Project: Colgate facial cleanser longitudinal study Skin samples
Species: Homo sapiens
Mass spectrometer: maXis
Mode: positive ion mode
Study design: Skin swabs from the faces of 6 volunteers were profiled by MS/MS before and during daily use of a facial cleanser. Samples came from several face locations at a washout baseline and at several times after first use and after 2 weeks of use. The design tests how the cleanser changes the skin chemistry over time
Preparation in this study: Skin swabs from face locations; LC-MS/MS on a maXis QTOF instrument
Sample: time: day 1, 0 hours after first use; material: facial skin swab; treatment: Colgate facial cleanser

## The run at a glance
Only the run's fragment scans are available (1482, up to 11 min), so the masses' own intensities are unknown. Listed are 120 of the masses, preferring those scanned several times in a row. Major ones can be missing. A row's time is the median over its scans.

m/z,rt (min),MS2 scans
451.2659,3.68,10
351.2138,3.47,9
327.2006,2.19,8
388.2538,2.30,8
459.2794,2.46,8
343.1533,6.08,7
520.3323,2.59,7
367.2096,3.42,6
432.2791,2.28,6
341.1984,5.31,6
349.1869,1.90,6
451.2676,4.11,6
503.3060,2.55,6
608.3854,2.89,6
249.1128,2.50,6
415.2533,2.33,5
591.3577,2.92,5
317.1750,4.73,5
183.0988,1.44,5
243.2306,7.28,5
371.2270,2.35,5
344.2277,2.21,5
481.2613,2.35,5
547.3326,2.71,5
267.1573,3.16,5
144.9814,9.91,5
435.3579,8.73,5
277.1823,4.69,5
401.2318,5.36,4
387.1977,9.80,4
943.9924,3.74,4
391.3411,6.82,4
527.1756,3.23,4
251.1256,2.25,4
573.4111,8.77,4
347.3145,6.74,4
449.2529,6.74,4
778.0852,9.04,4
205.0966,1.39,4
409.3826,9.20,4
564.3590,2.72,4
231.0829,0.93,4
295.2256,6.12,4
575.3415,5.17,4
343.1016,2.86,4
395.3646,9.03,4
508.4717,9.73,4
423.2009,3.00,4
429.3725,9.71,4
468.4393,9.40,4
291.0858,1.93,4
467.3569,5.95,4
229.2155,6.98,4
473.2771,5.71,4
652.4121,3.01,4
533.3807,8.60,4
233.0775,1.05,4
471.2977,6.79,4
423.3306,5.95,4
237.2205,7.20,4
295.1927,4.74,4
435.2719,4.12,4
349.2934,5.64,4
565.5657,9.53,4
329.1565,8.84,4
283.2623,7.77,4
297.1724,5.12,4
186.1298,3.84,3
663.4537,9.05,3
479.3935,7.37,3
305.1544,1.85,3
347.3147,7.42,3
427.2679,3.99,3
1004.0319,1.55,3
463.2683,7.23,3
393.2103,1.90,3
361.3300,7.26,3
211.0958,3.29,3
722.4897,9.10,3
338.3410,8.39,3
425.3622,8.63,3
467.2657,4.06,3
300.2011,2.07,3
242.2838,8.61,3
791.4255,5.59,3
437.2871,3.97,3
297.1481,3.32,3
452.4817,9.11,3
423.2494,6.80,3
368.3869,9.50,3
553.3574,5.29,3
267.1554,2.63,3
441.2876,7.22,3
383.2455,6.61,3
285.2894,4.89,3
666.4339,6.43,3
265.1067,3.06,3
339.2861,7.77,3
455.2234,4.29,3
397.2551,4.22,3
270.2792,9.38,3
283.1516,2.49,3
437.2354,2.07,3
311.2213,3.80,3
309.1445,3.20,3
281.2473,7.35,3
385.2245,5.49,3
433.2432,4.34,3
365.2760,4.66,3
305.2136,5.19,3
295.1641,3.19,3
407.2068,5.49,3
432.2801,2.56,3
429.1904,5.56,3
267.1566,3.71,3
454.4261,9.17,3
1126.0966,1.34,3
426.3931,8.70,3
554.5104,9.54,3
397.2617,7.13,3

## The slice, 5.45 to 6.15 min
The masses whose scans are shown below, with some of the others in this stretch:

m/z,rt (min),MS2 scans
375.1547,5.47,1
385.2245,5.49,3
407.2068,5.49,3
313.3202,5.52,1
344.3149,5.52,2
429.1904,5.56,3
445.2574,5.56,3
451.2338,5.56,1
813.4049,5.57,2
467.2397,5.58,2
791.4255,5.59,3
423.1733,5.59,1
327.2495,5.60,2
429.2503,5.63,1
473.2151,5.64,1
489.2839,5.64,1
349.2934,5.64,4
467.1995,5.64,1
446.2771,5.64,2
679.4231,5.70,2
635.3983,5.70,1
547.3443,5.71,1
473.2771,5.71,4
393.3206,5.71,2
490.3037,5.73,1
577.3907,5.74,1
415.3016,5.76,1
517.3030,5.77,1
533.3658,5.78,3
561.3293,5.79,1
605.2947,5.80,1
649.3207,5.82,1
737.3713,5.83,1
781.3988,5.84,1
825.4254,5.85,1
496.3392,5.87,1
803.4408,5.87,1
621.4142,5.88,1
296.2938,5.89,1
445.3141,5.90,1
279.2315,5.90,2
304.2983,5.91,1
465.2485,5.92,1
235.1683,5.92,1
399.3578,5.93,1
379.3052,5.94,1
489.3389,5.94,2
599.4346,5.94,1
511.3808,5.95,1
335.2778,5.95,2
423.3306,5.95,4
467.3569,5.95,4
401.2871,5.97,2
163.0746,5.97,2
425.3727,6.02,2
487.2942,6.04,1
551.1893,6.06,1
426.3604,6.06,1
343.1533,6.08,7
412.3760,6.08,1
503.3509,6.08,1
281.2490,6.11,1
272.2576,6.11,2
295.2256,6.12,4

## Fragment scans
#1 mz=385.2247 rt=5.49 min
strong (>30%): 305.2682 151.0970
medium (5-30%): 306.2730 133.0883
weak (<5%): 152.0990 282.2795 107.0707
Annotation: [M+H]+ of C17H36O7S; a weak lead is 2-[2-(2-undecoxyethoxy)ethoxy]ethyl hydrogen sulfate, CCCCCCCCCCCOCCOCCOCCOS(=O)(=O)O or something close to it. Confidence 0.62. Likely class: Organic sulfuric acids and derivatives. This scan alone may not settle the call.
Peaks: m/z 151.0970 C6H15O4+ | m/z 305.2682 C17H37O4+ loss of SO3

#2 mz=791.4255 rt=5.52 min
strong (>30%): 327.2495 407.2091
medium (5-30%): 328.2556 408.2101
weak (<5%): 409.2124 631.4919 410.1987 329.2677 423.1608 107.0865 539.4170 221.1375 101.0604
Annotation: Best ion formula, uncertain: C34H72NaO14S2+. Confidence 0.66.
Peaks: m/z 327.2495 C17H36NaO4+

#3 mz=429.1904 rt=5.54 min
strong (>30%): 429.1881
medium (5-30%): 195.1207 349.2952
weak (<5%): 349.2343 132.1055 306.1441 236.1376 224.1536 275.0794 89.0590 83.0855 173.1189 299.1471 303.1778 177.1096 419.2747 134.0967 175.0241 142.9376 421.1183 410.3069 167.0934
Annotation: Appears at about the same time as scan 1, and the two masses fit one molecule, C17H36O7S, as [M+H]+ there and [M+2Na-H]+ here. Without that clue: Best ion formula, uncertain: C22H30NaO7+. This scan alone may not settle the call.

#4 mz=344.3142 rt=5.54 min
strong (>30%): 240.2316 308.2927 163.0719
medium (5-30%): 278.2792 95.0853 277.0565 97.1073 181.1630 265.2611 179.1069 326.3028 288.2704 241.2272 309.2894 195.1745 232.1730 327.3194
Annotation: C20H42NO3+; most likely C20H41NO3 as [M+H]+. No structure assigned. Confidence 0.79.
Peaks: m/z 95.0853 C7H11+ | m/z 240.2316 C15H30NO+ | m/z 308.2927 C20H38NO+ loss of 2 H2O | m/z 326.3028 C20H40NO2+ loss of H2O

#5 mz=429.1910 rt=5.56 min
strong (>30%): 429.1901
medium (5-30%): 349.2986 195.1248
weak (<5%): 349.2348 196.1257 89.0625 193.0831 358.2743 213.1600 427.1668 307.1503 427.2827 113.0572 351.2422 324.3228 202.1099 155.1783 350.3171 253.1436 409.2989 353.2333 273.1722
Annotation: Elutes with scan 1, and together they fit one molecule, C17H36O7S, as [M+H]+ there and [M+2Na-H]+ here. Without that clue: Best ion formula, uncertain: C22H30NaO7+. This scan alone may not settle the call.

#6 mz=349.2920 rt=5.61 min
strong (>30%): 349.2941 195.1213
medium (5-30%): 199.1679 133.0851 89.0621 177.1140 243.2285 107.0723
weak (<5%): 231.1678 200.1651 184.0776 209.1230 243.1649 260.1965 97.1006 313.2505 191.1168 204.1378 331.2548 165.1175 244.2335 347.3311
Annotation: C19H41O5+; most likely C19H40O5 as [M+H]+. No structure assigned. This scan alone may not settle the call. Confidence 0.92.
Possible structures for C19H40O5 [M+H]+ (probability): 47% 2-[2-[2-(2-undecoxyethoxy)ethoxy]ethoxy]ethanol, CCCCCCCCCCCOCCOCCOCCOCCO | 4% 2-[2-[2-[2-(4-methyldecoxy)ethoxy]ethoxy]ethoxy]ethanol, CCCCCCC(C)CCCOCCOCCOCCOCCO | 3% 2-[2-[2-[2-(3-methyldecoxy)ethoxy]ethoxy]ethoxy]ethanol, CCCCCCCC(C)CCOCCOCCOCCOCCO | 46% other
Peaks: m/z 97.1006 C7H13+ | m/z 195.1213 C8H19O5+ | m/z 349.2941 C19H41O5+ (precursor)

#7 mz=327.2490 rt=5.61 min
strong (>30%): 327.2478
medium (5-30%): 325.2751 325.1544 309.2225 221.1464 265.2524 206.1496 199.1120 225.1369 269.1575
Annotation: Best ion formula, uncertain: C17H36NaO4+. This ion alone may not settle the call.

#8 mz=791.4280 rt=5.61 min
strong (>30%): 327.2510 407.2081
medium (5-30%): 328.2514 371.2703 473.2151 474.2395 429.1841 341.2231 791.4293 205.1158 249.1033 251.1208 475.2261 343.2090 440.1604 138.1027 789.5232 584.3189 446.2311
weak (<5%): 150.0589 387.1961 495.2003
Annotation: Best ion formula, uncertain: C34H72NaO14S2+. This ion alone may not settle the call. Confidence 0.68.

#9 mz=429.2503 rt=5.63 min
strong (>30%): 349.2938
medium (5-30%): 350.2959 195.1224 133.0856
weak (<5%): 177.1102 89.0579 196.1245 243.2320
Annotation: [M+H]+ of C19H40O8S; a weak lead is CCCCCCCCCCCOCCOCCOCCOCCOS(=O)(=O)O or something close to it. Confidence 0.54. Likely class: Organic sulfuric acids and derivatives.
Peaks: m/z 133.0856 C6H13O3+ | m/z 195.1224 C8H19O5+ | m/z 349.2938 C19H41O5+ loss of SO3

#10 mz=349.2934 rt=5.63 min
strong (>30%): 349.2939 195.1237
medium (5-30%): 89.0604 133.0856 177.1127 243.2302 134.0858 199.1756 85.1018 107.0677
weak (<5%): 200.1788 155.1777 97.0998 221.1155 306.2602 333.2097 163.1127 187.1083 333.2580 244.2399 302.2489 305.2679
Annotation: [M+H]+ of C19H40O5; a weak lead is 2-[2-[2-(2-undecoxyethoxy)ethoxy]ethoxy]ethanol, CCCCCCCCCCCOCCOCCOCCOCCO or something close to it. Confidence 0.51. Likely class: Organooxygen compounds.
Possible structures for C19H40O5 [M+H]+ (probability): 46% 2-[2-[2-(2-undecoxyethoxy)ethoxy]ethoxy]ethanol, CCCCCCCCCCCOCCOCCOCCOCCO | 4% 2-[2-[2-[2-(4-methyldecoxy)ethoxy]ethoxy]ethoxy]ethanol, CCCCCCC(C)CCCOCCOCCOCCOCCO | 4% 2-[2-[2-[2-(3-methyldecoxy)ethoxy]ethoxy]ethoxy]ethanol, CCCCCCCC(C)CCOCCOCCOCCOCCO | 46% other
Peaks: m/z 85.1018 C6H13+ | m/z 97.0998 C7H13+ | m/z 163.1127 C11H15O+ | m/z 195.1237 C8H19O5+ | m/z 243.2302 C15H31O2+ | m/z 305.2679 C17H37O4+ loss of C2H4O | m/z 349.2939 C19H41O5+ (precursor)

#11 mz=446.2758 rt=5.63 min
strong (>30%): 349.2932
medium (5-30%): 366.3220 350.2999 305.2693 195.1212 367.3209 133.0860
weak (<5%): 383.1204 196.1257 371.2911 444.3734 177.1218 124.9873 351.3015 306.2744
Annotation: Appears at about the same time as scan 9, and together they fit one molecule, C19H40O8S, as [M+H]+ there and [M+NH4]+ here. [M+NH4]+ of C19H40O8S; a weak lead is CCCCCCCCCCCOCCOCCOCCOCCOS(=O)(=O)O or something close to it. Confidence 0.60.
Peaks: m/z 133.0860 C6H13O3+ | m/z 305.2693 C17H37O4+ | m/z 349.2932 C19H41O5+ loss of H3NO3S

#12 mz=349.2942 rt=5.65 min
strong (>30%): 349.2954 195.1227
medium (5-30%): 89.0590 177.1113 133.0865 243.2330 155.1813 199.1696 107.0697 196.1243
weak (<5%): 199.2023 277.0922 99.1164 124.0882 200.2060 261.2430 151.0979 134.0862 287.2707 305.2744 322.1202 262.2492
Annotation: [M+H]+ of C19H40O5; a weak lead is 2-[2-[2-(2-undecoxyethoxy)ethoxy]ethoxy]ethanol, CCCCCCCCCCCOCCOCCOCCOCCO or something close to it. Confidence 0.52.
Possible structures for C19H40O5 [M+H]+ (probability): 47% 2-[2-[2-(2-undecoxyethoxy)ethoxy]ethoxy]ethanol, CCCCCCCCCCCOCCOCCOCCOCCO | 4% 2-[2-[2-[2-(4-methyldecoxy)ethoxy]ethoxy]ethoxy]ethanol, CCCCCCC(C)CCCOCCOCCOCCOCCO | 4% 2-[2-[2-[2-(3-methyldecoxy)ethoxy]ethoxy]ethoxy]ethanol, CCCCCCCC(C)CCOCCOCCOCCOCCO | 45% other
Peaks: m/z 99.1164 C7H15+ | m/z 107.0697 C4H11O3+ | m/z 195.1227 C8H19O5+ | m/z 243.2330 C15H31O2+ | m/z 261.2430 C15H33O3+ loss of C4H8O2 | m/z 349.2954 C19H41O5+ (precursor)

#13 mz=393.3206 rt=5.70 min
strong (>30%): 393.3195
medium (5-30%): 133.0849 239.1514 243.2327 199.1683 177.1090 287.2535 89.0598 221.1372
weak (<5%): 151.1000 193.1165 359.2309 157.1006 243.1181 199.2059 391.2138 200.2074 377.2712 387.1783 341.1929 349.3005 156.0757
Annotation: Best ion formula, uncertain: C21H45O6+.

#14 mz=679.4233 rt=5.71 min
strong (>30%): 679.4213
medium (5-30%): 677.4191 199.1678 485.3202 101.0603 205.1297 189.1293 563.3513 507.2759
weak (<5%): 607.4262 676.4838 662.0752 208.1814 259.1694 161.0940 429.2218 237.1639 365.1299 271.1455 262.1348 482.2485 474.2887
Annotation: Best ion formula, uncertain: C32H64NaO13+. This ion alone may not settle the call.

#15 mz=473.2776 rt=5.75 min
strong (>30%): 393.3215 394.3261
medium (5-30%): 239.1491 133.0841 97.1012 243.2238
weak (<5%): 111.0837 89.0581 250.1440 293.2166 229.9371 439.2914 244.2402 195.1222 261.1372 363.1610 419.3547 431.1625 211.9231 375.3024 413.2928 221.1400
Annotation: Best ion formula, uncertain: C21H45O9S+. This ion alone may not settle the call. Confidence 0.88.
Peaks: m/z 97.1012 C7H13+ | m/z 239.1491 C10H23O6+ | m/z 393.3215 C21H45O6+ loss of SO3

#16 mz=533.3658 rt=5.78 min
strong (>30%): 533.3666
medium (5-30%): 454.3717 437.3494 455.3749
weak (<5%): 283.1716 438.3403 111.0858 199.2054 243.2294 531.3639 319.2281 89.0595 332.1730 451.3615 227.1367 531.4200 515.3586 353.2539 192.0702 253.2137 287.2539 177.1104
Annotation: Best ion formula, uncertain: C26H54NaO9+.

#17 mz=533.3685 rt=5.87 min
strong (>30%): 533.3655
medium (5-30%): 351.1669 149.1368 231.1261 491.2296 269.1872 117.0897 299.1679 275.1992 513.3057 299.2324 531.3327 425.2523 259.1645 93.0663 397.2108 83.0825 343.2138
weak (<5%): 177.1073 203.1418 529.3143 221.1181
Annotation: Best ion formula, uncertain: C26H54NaO9+. This ion alone may not settle the call.

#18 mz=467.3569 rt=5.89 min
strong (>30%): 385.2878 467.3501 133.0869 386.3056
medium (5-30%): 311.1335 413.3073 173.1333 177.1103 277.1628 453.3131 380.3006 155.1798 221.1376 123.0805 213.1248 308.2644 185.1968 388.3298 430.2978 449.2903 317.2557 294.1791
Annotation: Small ions: 173.1333 C13H17+, 155.1798 C11H23+. No confident formula. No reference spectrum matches.

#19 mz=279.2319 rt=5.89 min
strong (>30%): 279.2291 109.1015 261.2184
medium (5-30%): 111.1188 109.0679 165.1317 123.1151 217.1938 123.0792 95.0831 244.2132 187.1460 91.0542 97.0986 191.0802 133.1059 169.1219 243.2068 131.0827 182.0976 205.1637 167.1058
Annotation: Composition C18H31O2+; not identified further.

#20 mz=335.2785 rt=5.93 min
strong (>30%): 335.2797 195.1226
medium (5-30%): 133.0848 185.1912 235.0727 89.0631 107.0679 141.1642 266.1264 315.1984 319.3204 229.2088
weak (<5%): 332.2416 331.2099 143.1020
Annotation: C18H39O5+; most likely C18H38O5 as [M+H]+. No structure assigned. Confidence 0.88. Likely class: Organooxygen compounds. This scan alone may not settle the call.
Possible structures for C18H38O5 [M+H]+ (probability): 30% 2-[2-[2-(2-decoxyethoxy)ethoxy]ethoxy]ethanol, CCCCCCCCCCOCCOCCOCCOCCO | 5% 2-[2-[2-[2-(2-methylnonoxy)ethoxy]ethoxy]ethoxy]ethanol, CCCCCCCC(C)COCCOCCOCCOCCO | 3% 2-[2-[2-[2-(4-methylnonoxy)ethoxy]ethoxy]ethoxy]ethanol, CCCCCC(C)CCCOCCOCCOCCOCCO | 3% 2-[2-[2-[2-(3-methylnonoxy)ethoxy]ethoxy]ethoxy]ethanol, CCCCCCC(C)CCOCCOCCOCCOCCO | 3% 2-[2-[2-(2-decan-5-yloxyethoxy)ethoxy]ethoxy]ethanol, CCCCCC(CCCC)OCCOCCOCCOCCO | 56% other
Peaks: m/z 141.1642 C10H21+ | m/z 185.1912 C12H25O+ | m/z 195.1226 C8H19O5+ | m/z 335.2797 C18H39O5+ (precursor)

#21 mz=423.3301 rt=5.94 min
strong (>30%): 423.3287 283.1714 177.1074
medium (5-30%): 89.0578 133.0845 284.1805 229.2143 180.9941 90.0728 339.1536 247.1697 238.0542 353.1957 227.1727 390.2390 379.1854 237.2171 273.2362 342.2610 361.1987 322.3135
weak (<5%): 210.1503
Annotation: Best ion formula, uncertain: C22H47O7+. Some main peaks are unassigned, so the spectrum may be mixed.

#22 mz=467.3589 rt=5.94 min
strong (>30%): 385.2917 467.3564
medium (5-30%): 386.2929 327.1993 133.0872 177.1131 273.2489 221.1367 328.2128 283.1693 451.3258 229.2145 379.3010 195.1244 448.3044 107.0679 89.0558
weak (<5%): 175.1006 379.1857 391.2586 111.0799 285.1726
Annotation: C24H51O8+; most likely C24H50O8 as [M+H]+. No structure assigned. This scan alone may not settle the call. Confidence 0.74.
Possible structures for C24H50O8 [M+H]+ (probability): 15% CCCCCCCCCCOCCOCCOCCOCCOCCOCCOCCO | 4% OCCOCCOCCOCCCCCCCCCCCCOCCOCCOCCO | 4% CCCCCCCCCCC(O)COCCOCCOCCOCCOCCOCCO | 3% CC(C)CCCCCCCOCCOCCOCCOCCOCCOCCOCCO | 3% OCCCCCCCCCCCCOCCOCCOCCOCCOCCOCCO | 71% other
Peaks: m/z 111.0799 C7H11O+ | m/z 177.1131 C8H17O4+ | m/z 221.1367 C10H21O5+ | m/z 229.2145 C14H29O2+ | m/z 327.1993 C14H31O8+ | m/z 385.2917 C22H41O5+ | m/z 451.3258 C23H47O8+ loss of CH4 | m/z 467.3564 C24H51O8+ (precursor)

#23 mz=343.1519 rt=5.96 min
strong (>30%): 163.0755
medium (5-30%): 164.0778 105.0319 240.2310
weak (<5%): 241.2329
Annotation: [M+H]+ of C20H22O5; a weak lead is Di(propylene glycol) dibenzoate, CC(COCC(C)OC(=O)c1ccccc1)OC(=O)c1ccccc1 or something close to it. This scan alone may not settle the call. Confidence 0.68.
Possible structures for C20H22O5 [M+H]+ (probability): 35% Di(propylene glycol) dibenzoate, CC(COCC(C)OC(=O)c1ccccc1)OC(=O)c1ccccc1 | 65% other
Peaks: m/z 163.0755 C10H11O2+

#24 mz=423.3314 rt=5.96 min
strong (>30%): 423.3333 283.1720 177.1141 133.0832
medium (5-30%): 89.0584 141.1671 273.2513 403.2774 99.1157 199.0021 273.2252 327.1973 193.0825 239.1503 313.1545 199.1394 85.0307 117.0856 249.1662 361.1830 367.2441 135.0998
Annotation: C22H47O7+; most likely C22H46O7 as [M+H]+. No structure assigned. Some main peaks are unassigned, so the spectrum may be mixed.

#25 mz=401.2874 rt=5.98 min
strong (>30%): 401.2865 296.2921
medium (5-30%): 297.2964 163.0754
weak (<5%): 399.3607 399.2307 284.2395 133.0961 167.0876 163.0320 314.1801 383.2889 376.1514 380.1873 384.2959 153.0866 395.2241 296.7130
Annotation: Best ion formula, uncertain: C20H42NaO6+. This ion alone may not settle the call.

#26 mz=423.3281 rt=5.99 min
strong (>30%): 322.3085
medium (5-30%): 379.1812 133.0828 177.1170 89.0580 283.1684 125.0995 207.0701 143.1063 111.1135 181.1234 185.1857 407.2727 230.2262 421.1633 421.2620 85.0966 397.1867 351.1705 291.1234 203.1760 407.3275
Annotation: Best ion formula, uncertain: C22H47O7+. This scan alone may not settle the call.

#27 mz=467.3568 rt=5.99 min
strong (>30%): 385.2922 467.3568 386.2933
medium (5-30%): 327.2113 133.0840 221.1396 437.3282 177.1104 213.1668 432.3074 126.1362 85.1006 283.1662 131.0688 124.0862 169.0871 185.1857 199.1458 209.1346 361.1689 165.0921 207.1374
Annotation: Best ion formula, uncertain: C24H51O8+. This scan alone may not settle the call.

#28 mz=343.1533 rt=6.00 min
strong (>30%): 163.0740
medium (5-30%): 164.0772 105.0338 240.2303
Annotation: [M+H]+ of C20H22O5; probably Di(propylene glycol) dibenzoate, CC(COCC(C)OC(=O)c1ccccc1)OC(=O)c1ccccc1 or a near isomer. This scan alone may not settle the call. Confidence 0.70.
Possible structures for C20H22O5 [M+H]+ (probability): 38% Di(propylene glycol) dibenzoate, CC(COCC(C)OC(=O)c1ccccc1)OC(=O)c1ccccc1 | 62% other
Peaks: m/z 105.0338 C7H5O+ | m/z 163.0740 C10H11O2+

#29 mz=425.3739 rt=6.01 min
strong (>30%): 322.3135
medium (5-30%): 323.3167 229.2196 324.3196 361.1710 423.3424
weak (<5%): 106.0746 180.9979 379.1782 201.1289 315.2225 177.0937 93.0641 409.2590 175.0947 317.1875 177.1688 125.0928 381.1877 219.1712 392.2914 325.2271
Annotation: Composition C25H49N2O3+; not identified further. This scan alone may not settle the call.

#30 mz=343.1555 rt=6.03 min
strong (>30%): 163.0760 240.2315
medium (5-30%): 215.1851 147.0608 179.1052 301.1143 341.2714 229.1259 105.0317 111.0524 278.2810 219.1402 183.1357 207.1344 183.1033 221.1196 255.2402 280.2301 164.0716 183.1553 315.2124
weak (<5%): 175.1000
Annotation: [M+H]+ of C20H22O5; best candidate, uncertain: Di(propylene glycol) dibenzoate, CC(COCC(C)OC(=O)c1ccccc1)OC(=O)c1ccccc1. Some main peaks are unassigned, so the spectrum may be mixed.

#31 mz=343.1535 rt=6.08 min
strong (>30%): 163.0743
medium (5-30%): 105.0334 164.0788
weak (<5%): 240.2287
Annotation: [M+H]+ of C20H22O5; best candidate, uncertain: Di(propylene glycol) dibenzoate, CC(COCC(C)OC(=O)c1ccccc1)OC(=O)c1ccccc1. Confidence 0.61. Likely class: Benzene and substituted derivatives.
Possible structures for C20H22O5 [M+H]+ (probability): 61% Di(propylene glycol) dibenzoate, CC(COCC(C)OC(=O)c1ccccc1)OC(=O)c1ccccc1 | 11% 2-(2-benzoyloxypropoxy)propyl benzoate, CC(COC(=O)c1ccccc1)OCC(C)OC(=O)c1ccccc1 | 10% 3-(3-benzoyloxypropoxy)propyl benzoate, O=C(OCCCOCCCOC(=O)c1ccccc1)c1ccccc1 | 9% 2-(1-benzoyloxypropan-2-yloxy)propyl benzoate, CC(COC(=O)c1ccccc1)OC(C)COC(=O)c1ccccc1 | 9% other
Peaks: m/z 105.0334 C7H5O+ | m/z 163.0743 C10H11O2+

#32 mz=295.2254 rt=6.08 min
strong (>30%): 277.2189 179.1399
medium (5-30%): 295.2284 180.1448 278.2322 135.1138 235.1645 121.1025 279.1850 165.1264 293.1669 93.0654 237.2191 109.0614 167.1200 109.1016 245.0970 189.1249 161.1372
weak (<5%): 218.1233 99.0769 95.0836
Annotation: Composition C18H31O3+; not identified further.

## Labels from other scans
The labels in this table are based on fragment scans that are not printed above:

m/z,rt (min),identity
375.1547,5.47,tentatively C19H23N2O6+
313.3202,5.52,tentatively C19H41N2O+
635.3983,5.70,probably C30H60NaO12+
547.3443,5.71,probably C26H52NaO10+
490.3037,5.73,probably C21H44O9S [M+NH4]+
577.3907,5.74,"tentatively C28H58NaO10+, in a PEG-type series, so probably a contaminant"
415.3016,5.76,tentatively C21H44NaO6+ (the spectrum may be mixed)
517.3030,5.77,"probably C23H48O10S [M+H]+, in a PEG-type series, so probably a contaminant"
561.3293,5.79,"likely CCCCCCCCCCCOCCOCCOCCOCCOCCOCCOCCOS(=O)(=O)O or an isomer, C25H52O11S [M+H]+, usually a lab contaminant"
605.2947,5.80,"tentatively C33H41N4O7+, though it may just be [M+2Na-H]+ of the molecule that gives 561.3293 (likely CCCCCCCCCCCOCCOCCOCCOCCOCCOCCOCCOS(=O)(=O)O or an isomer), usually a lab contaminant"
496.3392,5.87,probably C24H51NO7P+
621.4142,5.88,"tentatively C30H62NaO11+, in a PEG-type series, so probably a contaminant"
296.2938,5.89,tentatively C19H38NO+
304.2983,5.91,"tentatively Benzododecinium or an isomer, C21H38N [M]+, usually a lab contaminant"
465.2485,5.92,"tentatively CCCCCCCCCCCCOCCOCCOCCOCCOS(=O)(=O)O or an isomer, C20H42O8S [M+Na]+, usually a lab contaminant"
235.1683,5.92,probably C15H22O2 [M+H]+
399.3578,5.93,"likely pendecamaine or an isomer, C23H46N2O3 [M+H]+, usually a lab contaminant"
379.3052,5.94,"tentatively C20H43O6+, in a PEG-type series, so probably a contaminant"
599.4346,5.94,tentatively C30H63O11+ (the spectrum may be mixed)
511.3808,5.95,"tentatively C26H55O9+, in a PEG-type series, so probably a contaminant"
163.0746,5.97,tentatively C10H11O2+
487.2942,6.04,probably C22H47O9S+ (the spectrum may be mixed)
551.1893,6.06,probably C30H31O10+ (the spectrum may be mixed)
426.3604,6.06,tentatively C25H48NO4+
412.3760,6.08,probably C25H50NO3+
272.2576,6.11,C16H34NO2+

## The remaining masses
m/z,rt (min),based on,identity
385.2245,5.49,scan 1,"tentatively 2-[2-(2-undecoxyethoxy)ethoxy]ethyl hydrogen sulfate or an isomer, C17H36O7S [M+H]+, usually a lab contaminant"
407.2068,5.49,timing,"probably [M+Na]+ of the molecule that gives 385.2245 (C17H36O7S), usually a lab contaminant"
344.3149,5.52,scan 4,probably C20H41NO3 [M+H]+
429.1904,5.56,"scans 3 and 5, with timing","tentatively C22H30NaO7+, though it may just be [M+2Na-H]+ of the molecule that gives 385.2245 (C17H36O7S), usually a lab contaminant"
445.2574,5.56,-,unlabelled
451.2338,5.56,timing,"probably [M+Na]+ of the molecule that gives 429.2503 (tentatively CCCCCCCCCCCOCCOCCOCCOCCOS(=O)(=O)O or an isomer), usually a lab contaminant"
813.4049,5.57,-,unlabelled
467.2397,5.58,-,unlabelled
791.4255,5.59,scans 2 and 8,tentatively C34H72NaO14S2+
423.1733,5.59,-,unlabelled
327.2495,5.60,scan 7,tentatively C17H36NaO4+
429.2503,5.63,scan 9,"tentatively CCCCCCCCCCCOCCOCCOCCOCCOS(=O)(=O)O or an isomer, C19H40O8S [M+H]+, usually a lab contaminant"
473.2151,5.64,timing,"probably [M+2Na-H]+ of the molecule that gives 429.2503 (tentatively CCCCCCCCCCCOCCOCCOCCOCCOS(=O)(=O)O or an isomer), usually a lab contaminant"
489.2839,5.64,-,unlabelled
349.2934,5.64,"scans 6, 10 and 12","tentatively 2-[2-[2-(2-undecoxyethoxy)ethoxy]ethoxy]ethanol or an isomer, C19H40O5 [M+H]+, usually a lab contaminant"
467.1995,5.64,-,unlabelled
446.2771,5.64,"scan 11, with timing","probably [M+NH4]+ of the molecule that gives 429.2503 (tentatively CCCCCCCCCCCOCCOCCOCCOCCOS(=O)(=O)O or an isomer), usually a lab contaminant"
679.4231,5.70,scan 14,tentatively C32H64NaO13+
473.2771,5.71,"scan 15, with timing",probably [M+H]+ of the molecule that gives 490.3037 (C21H44O9S)
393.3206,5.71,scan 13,tentatively C21H45O6+
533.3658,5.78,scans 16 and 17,"tentatively C26H54NaO9+, in a PEG-type series, so probably a contaminant"
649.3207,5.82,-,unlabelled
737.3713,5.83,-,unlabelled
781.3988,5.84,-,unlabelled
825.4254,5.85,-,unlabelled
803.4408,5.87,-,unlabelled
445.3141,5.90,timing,"probably [M+Na]+ of the molecule that gives 423.3306 (C22H46O7), in a PEG-type series, so probably a contaminant"
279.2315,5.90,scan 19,probably C18H31O2+
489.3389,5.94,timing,"probably [M+Na]+ of the molecule that gives 467.3569 (C24H50O8), in a PEG-type series, so probably a contaminant"
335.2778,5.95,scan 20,"probably C18H38O5 [M+H]+, in a PEG-type series, so probably a contaminant"
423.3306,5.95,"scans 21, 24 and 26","probably C22H46O7 [M+H]+ (the spectrum may be mixed), in a PEG-type series, so probably a contaminant"
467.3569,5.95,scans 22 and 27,"probably C24H50O8 [M+H]+, in a PEG-type series, so probably a contaminant"
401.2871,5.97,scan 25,"tentatively C20H42NaO6+, in a PEG-type series, so probably a contaminant"
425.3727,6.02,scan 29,probably C25H49N2O3+
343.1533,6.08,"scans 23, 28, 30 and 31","likely Di(propylene glycol) dibenzoate or an isomer, C20H22O5 [M+H]+, usually a lab contaminant"
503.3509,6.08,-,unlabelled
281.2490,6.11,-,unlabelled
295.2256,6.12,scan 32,probably C18H31O3+

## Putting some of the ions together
- At 5.49 min, 2 masses probably come from one molecule, tentatively 2-[2-(2-undecoxyethoxy)ethoxy]ethyl hydrogen sulfate or an isomer (C17H36O7S), usually a lab contaminant: 385.2245 [M+H]+ and 407.2068 [M+Na]+.
- At 5.63 min, 4 masses probably come from one molecule, tentatively CCCCCCCCCCCOCCOCCOCCOCCOS(=O)(=O)O or an isomer (C19H40O8S), usually a lab contaminant: 429.2503 [M+H]+, 451.2338 [M+Na]+, 446.2771 [M+NH4]+ and 473.2151 [M+2Na-H]+.
- At 5.73 min, 2 masses probably come from one molecule, C21H44O9S: 490.3037 [M+NH4]+ and 473.2771 [M+H]+.
- At 5.95 min, 2 masses probably come from one molecule, C22H46O7, in a PEG-type series, so probably a contaminant: 423.3306 [M+H]+ and 445.3141 [M+Na]+.
- At 5.95 min, 2 masses probably come from one molecule, C24H50O8, in a PEG-type series, so probably a contaminant: 467.3569 [M+H]+ and 489.3389 [M+Na]+.